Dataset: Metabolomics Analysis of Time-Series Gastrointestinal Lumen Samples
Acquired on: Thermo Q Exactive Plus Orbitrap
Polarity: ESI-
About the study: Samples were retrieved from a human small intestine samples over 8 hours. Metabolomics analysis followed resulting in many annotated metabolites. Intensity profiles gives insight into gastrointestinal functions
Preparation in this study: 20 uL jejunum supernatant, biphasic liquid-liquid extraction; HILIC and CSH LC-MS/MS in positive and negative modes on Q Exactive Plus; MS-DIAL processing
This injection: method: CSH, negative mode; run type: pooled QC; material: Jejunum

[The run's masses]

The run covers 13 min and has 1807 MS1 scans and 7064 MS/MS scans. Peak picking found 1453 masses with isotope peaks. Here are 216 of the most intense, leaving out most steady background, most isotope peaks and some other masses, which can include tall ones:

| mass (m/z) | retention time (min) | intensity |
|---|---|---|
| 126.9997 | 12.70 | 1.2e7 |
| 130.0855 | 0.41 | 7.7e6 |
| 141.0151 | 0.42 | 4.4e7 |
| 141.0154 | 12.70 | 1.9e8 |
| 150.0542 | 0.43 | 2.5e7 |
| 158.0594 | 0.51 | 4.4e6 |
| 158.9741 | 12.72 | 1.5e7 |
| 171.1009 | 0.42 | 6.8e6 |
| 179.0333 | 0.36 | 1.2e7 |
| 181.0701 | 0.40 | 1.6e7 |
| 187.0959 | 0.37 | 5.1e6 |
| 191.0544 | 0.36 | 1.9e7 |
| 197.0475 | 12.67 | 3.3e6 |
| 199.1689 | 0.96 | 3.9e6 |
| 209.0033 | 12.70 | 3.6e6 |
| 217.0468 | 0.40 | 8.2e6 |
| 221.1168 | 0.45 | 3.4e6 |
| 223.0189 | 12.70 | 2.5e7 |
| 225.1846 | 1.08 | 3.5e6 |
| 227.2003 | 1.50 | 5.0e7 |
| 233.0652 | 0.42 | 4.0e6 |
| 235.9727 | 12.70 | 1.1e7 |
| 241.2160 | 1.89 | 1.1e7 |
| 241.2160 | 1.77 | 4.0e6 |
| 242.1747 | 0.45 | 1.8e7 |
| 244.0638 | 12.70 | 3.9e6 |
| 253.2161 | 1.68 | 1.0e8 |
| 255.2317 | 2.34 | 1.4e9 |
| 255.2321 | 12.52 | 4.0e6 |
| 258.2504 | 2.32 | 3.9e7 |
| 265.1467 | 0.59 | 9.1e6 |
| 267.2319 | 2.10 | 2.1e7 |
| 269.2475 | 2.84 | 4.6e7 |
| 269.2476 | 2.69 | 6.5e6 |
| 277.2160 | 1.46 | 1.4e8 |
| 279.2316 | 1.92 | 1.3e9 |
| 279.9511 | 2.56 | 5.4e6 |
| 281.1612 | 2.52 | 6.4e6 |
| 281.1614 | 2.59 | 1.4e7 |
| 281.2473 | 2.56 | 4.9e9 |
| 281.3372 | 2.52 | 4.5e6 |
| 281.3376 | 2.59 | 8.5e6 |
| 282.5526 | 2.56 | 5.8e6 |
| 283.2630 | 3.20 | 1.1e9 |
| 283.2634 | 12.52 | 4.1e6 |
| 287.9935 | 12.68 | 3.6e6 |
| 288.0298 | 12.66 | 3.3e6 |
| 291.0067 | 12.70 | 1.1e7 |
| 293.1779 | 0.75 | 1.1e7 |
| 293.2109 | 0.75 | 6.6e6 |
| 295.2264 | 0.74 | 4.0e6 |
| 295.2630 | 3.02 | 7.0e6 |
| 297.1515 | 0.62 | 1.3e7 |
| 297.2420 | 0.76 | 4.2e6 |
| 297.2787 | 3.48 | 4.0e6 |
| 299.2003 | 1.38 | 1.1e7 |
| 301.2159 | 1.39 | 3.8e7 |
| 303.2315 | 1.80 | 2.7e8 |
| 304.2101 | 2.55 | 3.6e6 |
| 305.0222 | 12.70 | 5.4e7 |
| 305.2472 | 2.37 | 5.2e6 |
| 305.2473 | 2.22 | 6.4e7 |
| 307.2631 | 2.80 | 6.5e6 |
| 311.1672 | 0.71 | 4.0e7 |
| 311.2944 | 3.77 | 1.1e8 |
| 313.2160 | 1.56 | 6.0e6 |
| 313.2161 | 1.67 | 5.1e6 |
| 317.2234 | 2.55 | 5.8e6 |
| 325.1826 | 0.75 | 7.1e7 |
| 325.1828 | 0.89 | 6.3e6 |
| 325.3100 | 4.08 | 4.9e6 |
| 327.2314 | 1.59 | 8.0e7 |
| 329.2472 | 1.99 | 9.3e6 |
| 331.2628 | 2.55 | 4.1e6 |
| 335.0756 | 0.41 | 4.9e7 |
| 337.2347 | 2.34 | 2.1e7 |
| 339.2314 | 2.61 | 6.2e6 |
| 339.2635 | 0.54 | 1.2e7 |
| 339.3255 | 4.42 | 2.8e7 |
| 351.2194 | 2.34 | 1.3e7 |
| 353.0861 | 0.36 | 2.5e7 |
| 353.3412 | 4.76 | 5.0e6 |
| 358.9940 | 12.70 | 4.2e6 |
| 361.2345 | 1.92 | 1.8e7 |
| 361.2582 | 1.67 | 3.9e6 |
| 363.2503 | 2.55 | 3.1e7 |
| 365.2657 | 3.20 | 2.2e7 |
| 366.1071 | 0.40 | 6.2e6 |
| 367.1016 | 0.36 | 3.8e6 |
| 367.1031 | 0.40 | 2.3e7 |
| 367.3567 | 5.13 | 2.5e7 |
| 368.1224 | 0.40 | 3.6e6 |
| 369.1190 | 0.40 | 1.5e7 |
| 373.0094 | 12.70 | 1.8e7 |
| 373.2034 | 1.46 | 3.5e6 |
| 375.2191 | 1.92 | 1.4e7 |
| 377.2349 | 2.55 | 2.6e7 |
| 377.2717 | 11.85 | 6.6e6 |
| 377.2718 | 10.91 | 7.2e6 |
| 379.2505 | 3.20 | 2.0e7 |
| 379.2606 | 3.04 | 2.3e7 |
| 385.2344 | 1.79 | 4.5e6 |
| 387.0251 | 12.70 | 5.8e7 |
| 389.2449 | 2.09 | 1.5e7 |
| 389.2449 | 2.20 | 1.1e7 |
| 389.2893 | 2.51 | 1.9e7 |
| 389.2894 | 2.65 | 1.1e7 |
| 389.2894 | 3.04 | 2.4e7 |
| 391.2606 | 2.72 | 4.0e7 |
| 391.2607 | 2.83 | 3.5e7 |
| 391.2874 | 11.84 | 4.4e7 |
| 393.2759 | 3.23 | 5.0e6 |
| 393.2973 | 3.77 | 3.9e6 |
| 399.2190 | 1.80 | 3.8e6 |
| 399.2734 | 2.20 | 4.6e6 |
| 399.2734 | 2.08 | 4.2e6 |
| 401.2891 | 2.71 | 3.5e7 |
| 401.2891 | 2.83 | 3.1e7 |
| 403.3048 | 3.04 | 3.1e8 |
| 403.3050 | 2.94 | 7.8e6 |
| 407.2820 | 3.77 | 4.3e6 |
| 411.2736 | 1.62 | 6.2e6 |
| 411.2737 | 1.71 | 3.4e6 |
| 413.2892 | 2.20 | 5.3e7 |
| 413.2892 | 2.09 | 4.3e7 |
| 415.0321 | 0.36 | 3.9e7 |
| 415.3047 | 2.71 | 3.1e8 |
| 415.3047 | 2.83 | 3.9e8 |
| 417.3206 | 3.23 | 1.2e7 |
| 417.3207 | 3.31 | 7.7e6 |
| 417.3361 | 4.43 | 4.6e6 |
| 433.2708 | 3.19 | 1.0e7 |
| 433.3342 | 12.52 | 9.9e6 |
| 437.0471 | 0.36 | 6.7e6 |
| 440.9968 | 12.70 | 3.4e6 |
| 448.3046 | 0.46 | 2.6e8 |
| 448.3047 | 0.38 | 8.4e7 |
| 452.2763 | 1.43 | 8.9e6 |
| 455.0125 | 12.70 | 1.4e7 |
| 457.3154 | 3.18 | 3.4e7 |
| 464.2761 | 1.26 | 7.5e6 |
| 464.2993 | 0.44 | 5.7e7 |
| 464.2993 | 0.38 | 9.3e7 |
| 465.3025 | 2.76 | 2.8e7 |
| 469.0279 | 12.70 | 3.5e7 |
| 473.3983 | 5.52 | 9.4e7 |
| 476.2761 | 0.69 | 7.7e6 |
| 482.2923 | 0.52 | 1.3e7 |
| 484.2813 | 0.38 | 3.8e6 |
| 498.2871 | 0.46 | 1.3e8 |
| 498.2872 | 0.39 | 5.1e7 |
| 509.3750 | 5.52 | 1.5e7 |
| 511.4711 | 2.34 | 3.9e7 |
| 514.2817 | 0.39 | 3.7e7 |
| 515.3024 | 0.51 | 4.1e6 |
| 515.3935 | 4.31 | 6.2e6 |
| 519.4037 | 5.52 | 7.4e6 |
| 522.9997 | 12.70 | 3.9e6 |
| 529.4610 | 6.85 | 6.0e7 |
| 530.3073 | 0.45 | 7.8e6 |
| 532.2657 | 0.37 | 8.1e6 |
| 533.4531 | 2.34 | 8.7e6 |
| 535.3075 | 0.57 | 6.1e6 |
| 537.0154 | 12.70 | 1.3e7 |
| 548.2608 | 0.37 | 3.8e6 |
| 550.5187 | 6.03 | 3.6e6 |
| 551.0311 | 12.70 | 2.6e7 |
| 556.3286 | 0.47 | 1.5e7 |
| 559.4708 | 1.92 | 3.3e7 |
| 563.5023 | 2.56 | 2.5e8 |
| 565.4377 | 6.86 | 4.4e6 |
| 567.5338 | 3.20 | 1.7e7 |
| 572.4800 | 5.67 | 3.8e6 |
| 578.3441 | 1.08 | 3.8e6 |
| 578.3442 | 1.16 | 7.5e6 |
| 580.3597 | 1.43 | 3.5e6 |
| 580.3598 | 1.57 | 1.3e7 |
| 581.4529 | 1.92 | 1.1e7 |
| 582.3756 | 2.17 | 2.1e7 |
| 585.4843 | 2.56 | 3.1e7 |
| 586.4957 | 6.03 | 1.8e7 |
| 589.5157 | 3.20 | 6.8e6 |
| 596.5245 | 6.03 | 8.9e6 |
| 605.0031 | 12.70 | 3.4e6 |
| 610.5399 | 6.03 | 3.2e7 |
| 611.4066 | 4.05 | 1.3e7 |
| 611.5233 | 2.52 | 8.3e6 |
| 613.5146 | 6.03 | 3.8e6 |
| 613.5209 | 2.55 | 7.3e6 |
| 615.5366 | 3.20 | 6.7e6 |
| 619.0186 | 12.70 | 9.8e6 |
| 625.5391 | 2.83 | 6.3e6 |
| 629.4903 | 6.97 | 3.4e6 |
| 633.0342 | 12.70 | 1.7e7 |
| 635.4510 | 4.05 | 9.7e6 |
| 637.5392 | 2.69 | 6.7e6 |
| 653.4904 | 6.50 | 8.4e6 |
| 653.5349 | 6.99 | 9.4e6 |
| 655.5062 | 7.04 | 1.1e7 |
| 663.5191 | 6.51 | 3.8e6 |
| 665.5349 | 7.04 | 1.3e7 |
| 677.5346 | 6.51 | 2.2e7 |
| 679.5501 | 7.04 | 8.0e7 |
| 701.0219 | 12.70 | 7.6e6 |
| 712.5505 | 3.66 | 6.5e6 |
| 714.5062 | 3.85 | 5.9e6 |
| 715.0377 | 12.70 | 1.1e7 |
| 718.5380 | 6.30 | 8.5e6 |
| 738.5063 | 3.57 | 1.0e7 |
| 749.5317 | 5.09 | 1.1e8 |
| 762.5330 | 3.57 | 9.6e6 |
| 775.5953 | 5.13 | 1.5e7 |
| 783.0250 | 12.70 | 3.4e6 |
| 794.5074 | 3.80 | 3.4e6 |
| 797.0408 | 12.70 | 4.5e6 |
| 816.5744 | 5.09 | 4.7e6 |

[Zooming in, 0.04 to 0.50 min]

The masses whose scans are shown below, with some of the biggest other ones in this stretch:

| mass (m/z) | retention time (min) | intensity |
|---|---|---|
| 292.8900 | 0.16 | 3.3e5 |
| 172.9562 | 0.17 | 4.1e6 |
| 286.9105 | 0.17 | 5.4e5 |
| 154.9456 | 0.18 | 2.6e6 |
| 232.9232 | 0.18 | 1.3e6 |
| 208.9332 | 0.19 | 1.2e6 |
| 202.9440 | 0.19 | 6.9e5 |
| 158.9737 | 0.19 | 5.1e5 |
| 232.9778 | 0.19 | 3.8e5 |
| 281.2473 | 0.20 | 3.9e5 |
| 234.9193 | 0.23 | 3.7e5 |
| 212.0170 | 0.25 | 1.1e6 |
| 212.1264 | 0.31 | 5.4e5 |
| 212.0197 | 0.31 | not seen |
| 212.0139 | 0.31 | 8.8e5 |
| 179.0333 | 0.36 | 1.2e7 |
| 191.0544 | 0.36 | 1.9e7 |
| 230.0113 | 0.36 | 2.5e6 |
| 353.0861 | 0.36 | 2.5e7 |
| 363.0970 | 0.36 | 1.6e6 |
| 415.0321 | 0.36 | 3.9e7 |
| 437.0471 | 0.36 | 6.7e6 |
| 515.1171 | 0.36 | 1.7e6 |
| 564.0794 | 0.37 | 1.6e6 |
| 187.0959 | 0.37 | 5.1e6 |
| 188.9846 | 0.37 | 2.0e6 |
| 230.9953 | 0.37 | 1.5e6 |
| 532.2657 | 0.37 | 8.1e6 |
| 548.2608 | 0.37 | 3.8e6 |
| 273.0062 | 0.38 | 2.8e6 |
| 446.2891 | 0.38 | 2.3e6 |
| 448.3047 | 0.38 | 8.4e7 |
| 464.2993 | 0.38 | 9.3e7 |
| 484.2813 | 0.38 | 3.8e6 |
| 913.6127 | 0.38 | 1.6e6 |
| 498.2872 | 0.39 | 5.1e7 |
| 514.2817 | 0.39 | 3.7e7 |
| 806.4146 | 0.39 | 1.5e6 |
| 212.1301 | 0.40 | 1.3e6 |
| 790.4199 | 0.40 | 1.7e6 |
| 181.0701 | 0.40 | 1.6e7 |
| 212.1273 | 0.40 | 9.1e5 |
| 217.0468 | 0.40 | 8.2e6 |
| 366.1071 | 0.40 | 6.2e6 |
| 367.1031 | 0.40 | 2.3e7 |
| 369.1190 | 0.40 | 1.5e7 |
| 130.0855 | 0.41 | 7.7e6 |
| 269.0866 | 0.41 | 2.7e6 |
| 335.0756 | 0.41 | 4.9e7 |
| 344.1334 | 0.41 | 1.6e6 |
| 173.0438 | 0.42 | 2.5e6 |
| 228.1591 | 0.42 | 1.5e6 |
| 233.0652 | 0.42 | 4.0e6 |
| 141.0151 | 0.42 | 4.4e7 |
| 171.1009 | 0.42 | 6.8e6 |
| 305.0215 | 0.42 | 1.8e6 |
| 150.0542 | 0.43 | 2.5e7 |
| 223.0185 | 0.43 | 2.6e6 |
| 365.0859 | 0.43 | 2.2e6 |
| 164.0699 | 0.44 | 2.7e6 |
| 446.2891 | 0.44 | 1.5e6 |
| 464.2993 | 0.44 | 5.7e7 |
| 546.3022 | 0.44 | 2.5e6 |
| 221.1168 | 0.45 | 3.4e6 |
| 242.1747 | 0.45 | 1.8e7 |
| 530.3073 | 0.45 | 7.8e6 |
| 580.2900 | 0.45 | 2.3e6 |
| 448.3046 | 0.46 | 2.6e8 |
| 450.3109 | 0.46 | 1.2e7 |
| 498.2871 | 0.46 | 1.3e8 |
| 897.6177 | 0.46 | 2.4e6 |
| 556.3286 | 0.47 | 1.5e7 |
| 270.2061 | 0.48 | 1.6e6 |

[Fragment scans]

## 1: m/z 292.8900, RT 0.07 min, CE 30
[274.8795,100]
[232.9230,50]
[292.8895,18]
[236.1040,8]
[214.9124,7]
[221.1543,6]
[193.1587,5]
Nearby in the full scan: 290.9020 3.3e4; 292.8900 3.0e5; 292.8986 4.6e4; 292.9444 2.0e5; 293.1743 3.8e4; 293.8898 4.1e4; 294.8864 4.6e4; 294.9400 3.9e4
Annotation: Reads as inorganic or metal-containing ion. Estimated probability 0.80. The spectrum may be mixed.

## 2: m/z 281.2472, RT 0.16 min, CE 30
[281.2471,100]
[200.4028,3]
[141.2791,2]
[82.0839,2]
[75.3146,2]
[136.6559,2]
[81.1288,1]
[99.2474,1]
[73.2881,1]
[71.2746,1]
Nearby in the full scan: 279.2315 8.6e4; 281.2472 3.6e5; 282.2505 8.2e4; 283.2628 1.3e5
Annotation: Tentative composition C18H33O2-. This scan alone may not settle the call.

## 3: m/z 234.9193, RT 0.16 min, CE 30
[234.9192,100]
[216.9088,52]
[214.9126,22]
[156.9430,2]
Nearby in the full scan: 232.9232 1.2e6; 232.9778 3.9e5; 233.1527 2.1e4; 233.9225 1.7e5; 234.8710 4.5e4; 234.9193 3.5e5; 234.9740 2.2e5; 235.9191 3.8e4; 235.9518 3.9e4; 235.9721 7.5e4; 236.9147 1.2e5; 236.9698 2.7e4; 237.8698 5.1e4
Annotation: Losses from the precursor: H2O to 216.9088, HF to 214.9126. No confident formula. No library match.

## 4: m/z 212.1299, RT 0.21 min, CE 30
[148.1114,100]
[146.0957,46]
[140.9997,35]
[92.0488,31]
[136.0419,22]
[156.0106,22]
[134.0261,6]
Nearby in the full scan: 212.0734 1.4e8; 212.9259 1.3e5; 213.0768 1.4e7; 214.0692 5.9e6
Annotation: No confident formula. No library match. The spectrum may be mixed.

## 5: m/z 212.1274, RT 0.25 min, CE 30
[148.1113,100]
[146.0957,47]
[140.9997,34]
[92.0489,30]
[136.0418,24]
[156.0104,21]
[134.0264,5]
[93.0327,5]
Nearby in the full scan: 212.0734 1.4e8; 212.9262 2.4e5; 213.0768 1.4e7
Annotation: Losses from the precursor: CH2O2 + H2O to 148.1113. No confident formula. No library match. The spectrum may be mixed.

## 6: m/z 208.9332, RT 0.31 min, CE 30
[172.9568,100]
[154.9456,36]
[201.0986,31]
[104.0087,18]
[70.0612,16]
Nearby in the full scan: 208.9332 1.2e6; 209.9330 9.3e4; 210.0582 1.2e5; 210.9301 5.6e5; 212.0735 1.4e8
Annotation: Tentative composition C7H4Cl3O-. This scan alone may not settle the call.

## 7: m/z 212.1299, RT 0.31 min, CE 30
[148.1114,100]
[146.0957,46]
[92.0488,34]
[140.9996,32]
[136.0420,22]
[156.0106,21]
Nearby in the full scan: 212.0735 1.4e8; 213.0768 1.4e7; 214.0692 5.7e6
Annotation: No confident formula. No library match. The spectrum may be mixed.

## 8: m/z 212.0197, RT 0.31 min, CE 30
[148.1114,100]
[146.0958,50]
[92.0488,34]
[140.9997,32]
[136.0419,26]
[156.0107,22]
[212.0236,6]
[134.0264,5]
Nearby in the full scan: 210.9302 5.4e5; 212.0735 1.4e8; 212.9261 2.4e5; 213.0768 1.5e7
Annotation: No confident formula. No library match. The spectrum may be mixed.

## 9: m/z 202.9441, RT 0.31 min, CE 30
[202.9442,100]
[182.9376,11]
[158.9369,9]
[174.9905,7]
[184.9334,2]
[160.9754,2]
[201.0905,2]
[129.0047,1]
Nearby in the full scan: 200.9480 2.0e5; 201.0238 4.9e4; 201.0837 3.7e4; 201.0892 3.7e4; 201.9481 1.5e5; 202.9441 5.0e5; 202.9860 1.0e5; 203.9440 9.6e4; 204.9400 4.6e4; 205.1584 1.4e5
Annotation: Reads as inorganic or metal-containing ion. Estimated probability 0.80.

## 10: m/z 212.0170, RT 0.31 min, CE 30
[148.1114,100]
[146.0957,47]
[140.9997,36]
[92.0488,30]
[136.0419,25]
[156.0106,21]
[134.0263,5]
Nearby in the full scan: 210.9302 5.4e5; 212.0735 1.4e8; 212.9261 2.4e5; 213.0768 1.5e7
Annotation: No confident formula. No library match. The spectrum may be mixed.

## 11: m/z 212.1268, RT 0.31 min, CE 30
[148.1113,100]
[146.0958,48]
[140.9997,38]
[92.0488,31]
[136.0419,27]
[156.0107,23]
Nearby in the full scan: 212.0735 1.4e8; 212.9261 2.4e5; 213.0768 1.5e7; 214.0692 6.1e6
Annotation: Losses from the precursor: CH2O2 + H2O to 148.1113. No confident formula. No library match. The spectrum may be mixed.

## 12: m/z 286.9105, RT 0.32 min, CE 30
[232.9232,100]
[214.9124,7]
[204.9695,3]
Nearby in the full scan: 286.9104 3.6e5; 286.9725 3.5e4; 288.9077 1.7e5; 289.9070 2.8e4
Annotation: Candidate ion formulas, none certain: C10H5BrClO3-, score 0.63. Top candidate: [M-H]- of C10H6BrClO3. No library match.

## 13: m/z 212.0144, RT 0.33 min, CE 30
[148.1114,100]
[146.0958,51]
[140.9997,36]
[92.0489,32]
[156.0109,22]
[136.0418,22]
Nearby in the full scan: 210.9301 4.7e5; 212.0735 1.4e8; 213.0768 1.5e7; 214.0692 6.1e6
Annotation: No confident formula. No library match. The spectrum may be mixed.

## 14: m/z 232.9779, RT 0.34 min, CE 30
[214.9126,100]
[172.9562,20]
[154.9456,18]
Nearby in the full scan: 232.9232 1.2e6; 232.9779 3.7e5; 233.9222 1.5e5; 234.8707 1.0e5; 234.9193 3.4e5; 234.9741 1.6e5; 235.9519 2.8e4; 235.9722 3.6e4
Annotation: Reads as inorganic or metal-containing ion. Estimated probability 0.80. The spectrum may be mixed.

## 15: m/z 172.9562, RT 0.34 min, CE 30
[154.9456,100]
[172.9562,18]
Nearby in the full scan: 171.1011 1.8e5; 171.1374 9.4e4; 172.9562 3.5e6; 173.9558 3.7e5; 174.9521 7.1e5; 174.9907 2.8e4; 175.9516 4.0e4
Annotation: Tentative composition C7H3Cl2O-. May be an in-source fragment. Estimated probability 0.88.

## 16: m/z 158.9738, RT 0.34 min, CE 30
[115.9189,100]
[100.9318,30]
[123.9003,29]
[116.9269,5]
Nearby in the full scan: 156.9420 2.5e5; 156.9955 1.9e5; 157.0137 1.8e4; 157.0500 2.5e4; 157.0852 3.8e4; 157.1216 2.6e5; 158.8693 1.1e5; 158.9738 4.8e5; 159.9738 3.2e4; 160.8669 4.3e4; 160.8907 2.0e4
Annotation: Reads as inorganic or metal-containing ion. Estimated probability 0.80.

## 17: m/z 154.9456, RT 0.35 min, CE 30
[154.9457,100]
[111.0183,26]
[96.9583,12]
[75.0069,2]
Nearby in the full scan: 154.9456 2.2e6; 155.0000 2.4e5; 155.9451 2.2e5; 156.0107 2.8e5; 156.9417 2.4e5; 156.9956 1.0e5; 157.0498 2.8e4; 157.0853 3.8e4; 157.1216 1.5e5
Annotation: Tentative composition C7HCl2-. May be an in-source fragment.

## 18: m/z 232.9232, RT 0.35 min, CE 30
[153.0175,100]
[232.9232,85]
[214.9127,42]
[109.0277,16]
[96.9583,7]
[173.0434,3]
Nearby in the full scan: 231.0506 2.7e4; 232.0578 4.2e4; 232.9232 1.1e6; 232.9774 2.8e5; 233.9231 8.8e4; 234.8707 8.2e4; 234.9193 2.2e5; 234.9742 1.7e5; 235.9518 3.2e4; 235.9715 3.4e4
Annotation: Reads as inorganic or metal-containing ion. This scan alone may not settle the call. Estimated probability 0.78.

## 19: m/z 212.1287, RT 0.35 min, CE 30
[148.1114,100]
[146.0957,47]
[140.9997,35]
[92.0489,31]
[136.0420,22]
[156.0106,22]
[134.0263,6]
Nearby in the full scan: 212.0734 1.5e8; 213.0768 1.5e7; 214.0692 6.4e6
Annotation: Losses from the precursor: CH2O2 + H2O to 148.1114. No confident formula. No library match. The spectrum may be mixed.

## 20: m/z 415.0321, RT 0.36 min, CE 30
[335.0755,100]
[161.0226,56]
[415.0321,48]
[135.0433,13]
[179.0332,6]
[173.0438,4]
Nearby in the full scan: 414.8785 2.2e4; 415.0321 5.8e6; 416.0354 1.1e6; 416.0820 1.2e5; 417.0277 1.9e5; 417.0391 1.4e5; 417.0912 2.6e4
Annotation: Tentative composition C16H15O11S-. Estimated probability 0.58.
Structure candidates for C16H16O11S [M-H]-, most likely first:
  O=C(C=Cc1ccc(O)c(O)c1)OC1CC(C(=O)O)=CC(O)C1OS(=O)(=O)O (27%)
  none of these (73%)
Fragment ions:
  161.0226 C9H5O3-
  179.0332 C9H7O4-
  335.0755 C16H15O8- (SO3 lost)
  415.0321 C16H15O11S- (precursor)

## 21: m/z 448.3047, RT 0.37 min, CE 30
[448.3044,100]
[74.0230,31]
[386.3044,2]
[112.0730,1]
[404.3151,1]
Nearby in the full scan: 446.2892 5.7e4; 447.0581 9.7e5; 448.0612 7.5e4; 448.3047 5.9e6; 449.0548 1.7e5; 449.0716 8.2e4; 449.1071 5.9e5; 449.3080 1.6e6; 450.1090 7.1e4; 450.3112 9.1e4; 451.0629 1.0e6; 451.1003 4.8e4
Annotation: Ion formula C26H42NO5-; adduct and structure open. This scan alone may not settle the call.

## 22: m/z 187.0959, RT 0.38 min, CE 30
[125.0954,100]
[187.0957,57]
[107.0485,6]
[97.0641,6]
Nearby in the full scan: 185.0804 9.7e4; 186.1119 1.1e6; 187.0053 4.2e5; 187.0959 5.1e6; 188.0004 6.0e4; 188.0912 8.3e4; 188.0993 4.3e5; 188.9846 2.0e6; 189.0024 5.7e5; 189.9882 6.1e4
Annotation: Ion formula C9H15O4-; adduct and structure open. This scan alone may not settle the call. Much of the strong signal is not assigned to this ion.

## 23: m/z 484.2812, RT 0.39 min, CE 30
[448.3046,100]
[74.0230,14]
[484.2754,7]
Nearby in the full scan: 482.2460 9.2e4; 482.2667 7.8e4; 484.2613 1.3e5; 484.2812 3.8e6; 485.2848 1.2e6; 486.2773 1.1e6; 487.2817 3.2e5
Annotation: [M+Cl]- of C26H43NO5; probably Glycoursodeoxycholic acid, CC(CCC(=O)NCC(=O)O)C1CCC2C3C(O)CC4CC(O)CCC4(C)C3CCC12C or a near isomer. Estimated probability 0.77.
Structure candidates for C26H43NO5 [M+Cl]-, most likely first:
  Glycoursodeoxycholic acid, CC(CCC(=O)NCC(=O)O)C1CCC2C3C(O)CC4CC(O)CCC4(C)C3CCC12C (26%)
  Glycohyodeoxycholic acid, CC(CCC(=O)NCC(=O)O)C1CCC2C3CC(O)C4CC(O)CCC4(C)C3CCC12C (9%)
  glycodeoxycholic acid, CC(CCC(=O)NCC(=O)O)C1CCC2C3CCC4CC(O)CCC4(C)C3CC(O)C12C (9%)
  none of these (56%)
Fragment ions:
  448.3046 C26H42NO5- (HCl lost)
  484.2754 C26H43ClNO5- (precursor)

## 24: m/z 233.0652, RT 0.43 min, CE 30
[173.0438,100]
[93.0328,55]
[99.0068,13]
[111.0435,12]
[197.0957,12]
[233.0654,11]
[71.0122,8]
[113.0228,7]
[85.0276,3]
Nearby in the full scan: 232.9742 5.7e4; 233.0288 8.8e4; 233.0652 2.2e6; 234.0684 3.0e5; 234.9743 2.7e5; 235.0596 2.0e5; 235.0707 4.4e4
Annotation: Tentative composition C9H13O7-. Estimated probability 0.90.
Fragment ions:
  111.0435 C6H7O2- (C3H6O5 lost)
  113.0228 C5H5O3- (C4H8O4 lost)
  173.0438 C7H9O5- (C2H4O2 lost)
  233.0654 C9H13O7- (precursor)

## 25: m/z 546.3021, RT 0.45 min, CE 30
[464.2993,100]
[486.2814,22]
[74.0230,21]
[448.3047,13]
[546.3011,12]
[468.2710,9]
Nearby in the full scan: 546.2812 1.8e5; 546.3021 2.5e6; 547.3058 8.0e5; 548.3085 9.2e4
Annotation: Tentative composition C28H43F3NO6-. Another ion of the same compound would help confirm this. Estimated probability 0.90.
Fragment ions:
  464.2993 C26H42NO6- (C2HF3 lost)
  468.2710 C26H37F3NO3- (C2H6O3 lost)
  486.2814 C26H39F3NO4- (C2H4O2 lost)
  546.3011 C28H43F3NO6- (precursor)

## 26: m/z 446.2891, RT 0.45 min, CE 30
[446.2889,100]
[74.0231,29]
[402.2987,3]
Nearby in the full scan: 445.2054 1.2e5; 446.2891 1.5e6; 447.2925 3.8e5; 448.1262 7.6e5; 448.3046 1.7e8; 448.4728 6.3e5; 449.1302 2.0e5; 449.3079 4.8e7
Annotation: Tentative composition C26H40NO5-.

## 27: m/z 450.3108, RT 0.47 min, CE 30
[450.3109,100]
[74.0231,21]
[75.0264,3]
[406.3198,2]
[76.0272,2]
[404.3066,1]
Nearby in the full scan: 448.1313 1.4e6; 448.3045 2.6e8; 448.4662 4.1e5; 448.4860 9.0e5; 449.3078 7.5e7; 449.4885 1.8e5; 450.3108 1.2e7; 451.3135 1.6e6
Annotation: Tentative composition C26H42NO5-. The selected precursor is its M+2 isotope peak.

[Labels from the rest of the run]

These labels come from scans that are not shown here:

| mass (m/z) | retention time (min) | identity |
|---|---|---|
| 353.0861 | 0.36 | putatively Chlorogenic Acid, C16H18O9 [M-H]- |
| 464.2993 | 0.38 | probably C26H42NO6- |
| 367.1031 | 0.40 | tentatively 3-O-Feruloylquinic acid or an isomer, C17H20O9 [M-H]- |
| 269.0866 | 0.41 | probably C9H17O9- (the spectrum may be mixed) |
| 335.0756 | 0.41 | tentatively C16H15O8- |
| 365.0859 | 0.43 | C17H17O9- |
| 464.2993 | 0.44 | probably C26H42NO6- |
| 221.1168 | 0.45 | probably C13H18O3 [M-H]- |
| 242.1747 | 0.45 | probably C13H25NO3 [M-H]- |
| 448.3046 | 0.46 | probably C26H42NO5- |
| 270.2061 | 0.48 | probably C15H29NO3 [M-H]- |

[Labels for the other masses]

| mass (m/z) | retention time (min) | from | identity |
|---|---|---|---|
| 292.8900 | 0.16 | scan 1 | probably an inorganic or metal-containing ion |
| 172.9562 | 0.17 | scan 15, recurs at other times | tentatively C7H3Cl2O- (perhaps background, or a peak's tail) |
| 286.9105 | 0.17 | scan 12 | unassigned |
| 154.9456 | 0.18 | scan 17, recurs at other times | tentatively C7HCl2- (perhaps background, or a peak's tail) |
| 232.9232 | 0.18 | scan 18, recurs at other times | probably an inorganic or metal-containing ion (perhaps background, or a peak's tail) |
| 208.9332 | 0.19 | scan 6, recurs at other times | tentatively C7H4Cl3O- (perhaps background, or a peak's tail) |
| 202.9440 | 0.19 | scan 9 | probably an inorganic or metal-containing ion |
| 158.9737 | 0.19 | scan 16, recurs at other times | probably an inorganic or metal-containing ion (perhaps background, or a peak's tail) |
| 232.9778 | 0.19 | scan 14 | probably an inorganic or metal-containing ion |
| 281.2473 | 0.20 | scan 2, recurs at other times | tentatively C18H33O2- (perhaps background, or a peak's tail) |
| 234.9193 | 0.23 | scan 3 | unassigned |
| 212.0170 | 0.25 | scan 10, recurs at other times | unassigned (perhaps background, or a peak's tail) |
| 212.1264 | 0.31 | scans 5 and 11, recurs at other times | unassigned (perhaps background, or a peak's tail) |
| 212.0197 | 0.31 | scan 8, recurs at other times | unassigned (perhaps background, or a peak's tail) |
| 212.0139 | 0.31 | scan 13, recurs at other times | unassigned (perhaps background, or a peak's tail) |
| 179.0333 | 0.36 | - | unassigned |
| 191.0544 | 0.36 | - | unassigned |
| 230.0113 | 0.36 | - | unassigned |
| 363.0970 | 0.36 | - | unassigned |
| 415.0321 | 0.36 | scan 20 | tentatively C16H15O11S- |
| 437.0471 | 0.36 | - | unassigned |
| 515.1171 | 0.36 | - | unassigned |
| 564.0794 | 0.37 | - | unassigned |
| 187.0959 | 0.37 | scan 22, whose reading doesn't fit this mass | unassigned |
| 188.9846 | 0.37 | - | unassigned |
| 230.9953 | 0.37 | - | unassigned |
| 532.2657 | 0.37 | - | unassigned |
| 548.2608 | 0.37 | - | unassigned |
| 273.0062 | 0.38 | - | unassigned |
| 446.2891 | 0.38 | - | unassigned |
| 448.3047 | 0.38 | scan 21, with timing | probably [M-H]- of the molecule that gives 484.2813 (likely Glycoursodeoxycholic acid or an isomer) |
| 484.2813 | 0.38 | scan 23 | likely Glycoursodeoxycholic acid or an isomer, C26H43NO5 [M+Cl]- |
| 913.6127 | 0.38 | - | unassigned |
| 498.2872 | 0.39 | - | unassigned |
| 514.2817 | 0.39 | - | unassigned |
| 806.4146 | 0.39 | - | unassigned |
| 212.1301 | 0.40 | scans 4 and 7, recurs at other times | unassigned (perhaps background, or a peak's tail) |
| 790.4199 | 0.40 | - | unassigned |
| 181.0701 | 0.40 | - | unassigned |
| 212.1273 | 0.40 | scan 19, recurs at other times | unassigned (perhaps background, or a peak's tail) |
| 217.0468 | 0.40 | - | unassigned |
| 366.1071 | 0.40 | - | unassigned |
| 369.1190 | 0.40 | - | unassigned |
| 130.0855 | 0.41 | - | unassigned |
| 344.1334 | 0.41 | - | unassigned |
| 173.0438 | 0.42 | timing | probably an in-source fragment of the molecule that gives 233.0652 (tentatively C9H13O7-) |
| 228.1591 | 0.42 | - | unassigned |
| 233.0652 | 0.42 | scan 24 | tentatively C9H13O7- |
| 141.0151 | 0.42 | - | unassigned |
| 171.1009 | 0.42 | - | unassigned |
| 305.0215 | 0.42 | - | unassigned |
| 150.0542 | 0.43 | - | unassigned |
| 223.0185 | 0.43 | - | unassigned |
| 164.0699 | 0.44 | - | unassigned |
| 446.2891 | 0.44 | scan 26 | tentatively C26H40NO5- |
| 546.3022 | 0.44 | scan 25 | tentatively C28H43F3NO6- |
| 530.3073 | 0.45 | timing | probably [M-H+CH3COONa]- of the molecule that gives 448.3046 (C26H43NO5) |
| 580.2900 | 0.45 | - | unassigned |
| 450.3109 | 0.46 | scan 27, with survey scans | probably an isotope peak of 448.3046 |
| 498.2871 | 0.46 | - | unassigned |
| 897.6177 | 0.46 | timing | probably [2M-H]- of the molecule that gives 448.3046 (C26H43NO5) |
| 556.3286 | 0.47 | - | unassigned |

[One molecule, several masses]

- At 0.38 min, 2 masses probably come from one molecule, likely Glycoursodeoxycholic acid or an isomer (C26H43NO5): 484.2813 [M+Cl]- and 448.3047 [M-H]-.
- At 0.46 min, 3 masses probably come from one molecule, C26H43NO5: 448.3046 [M-H]-, 530.3073 [M-H+CH3COONa]- and 897.6177 [2M-H]-.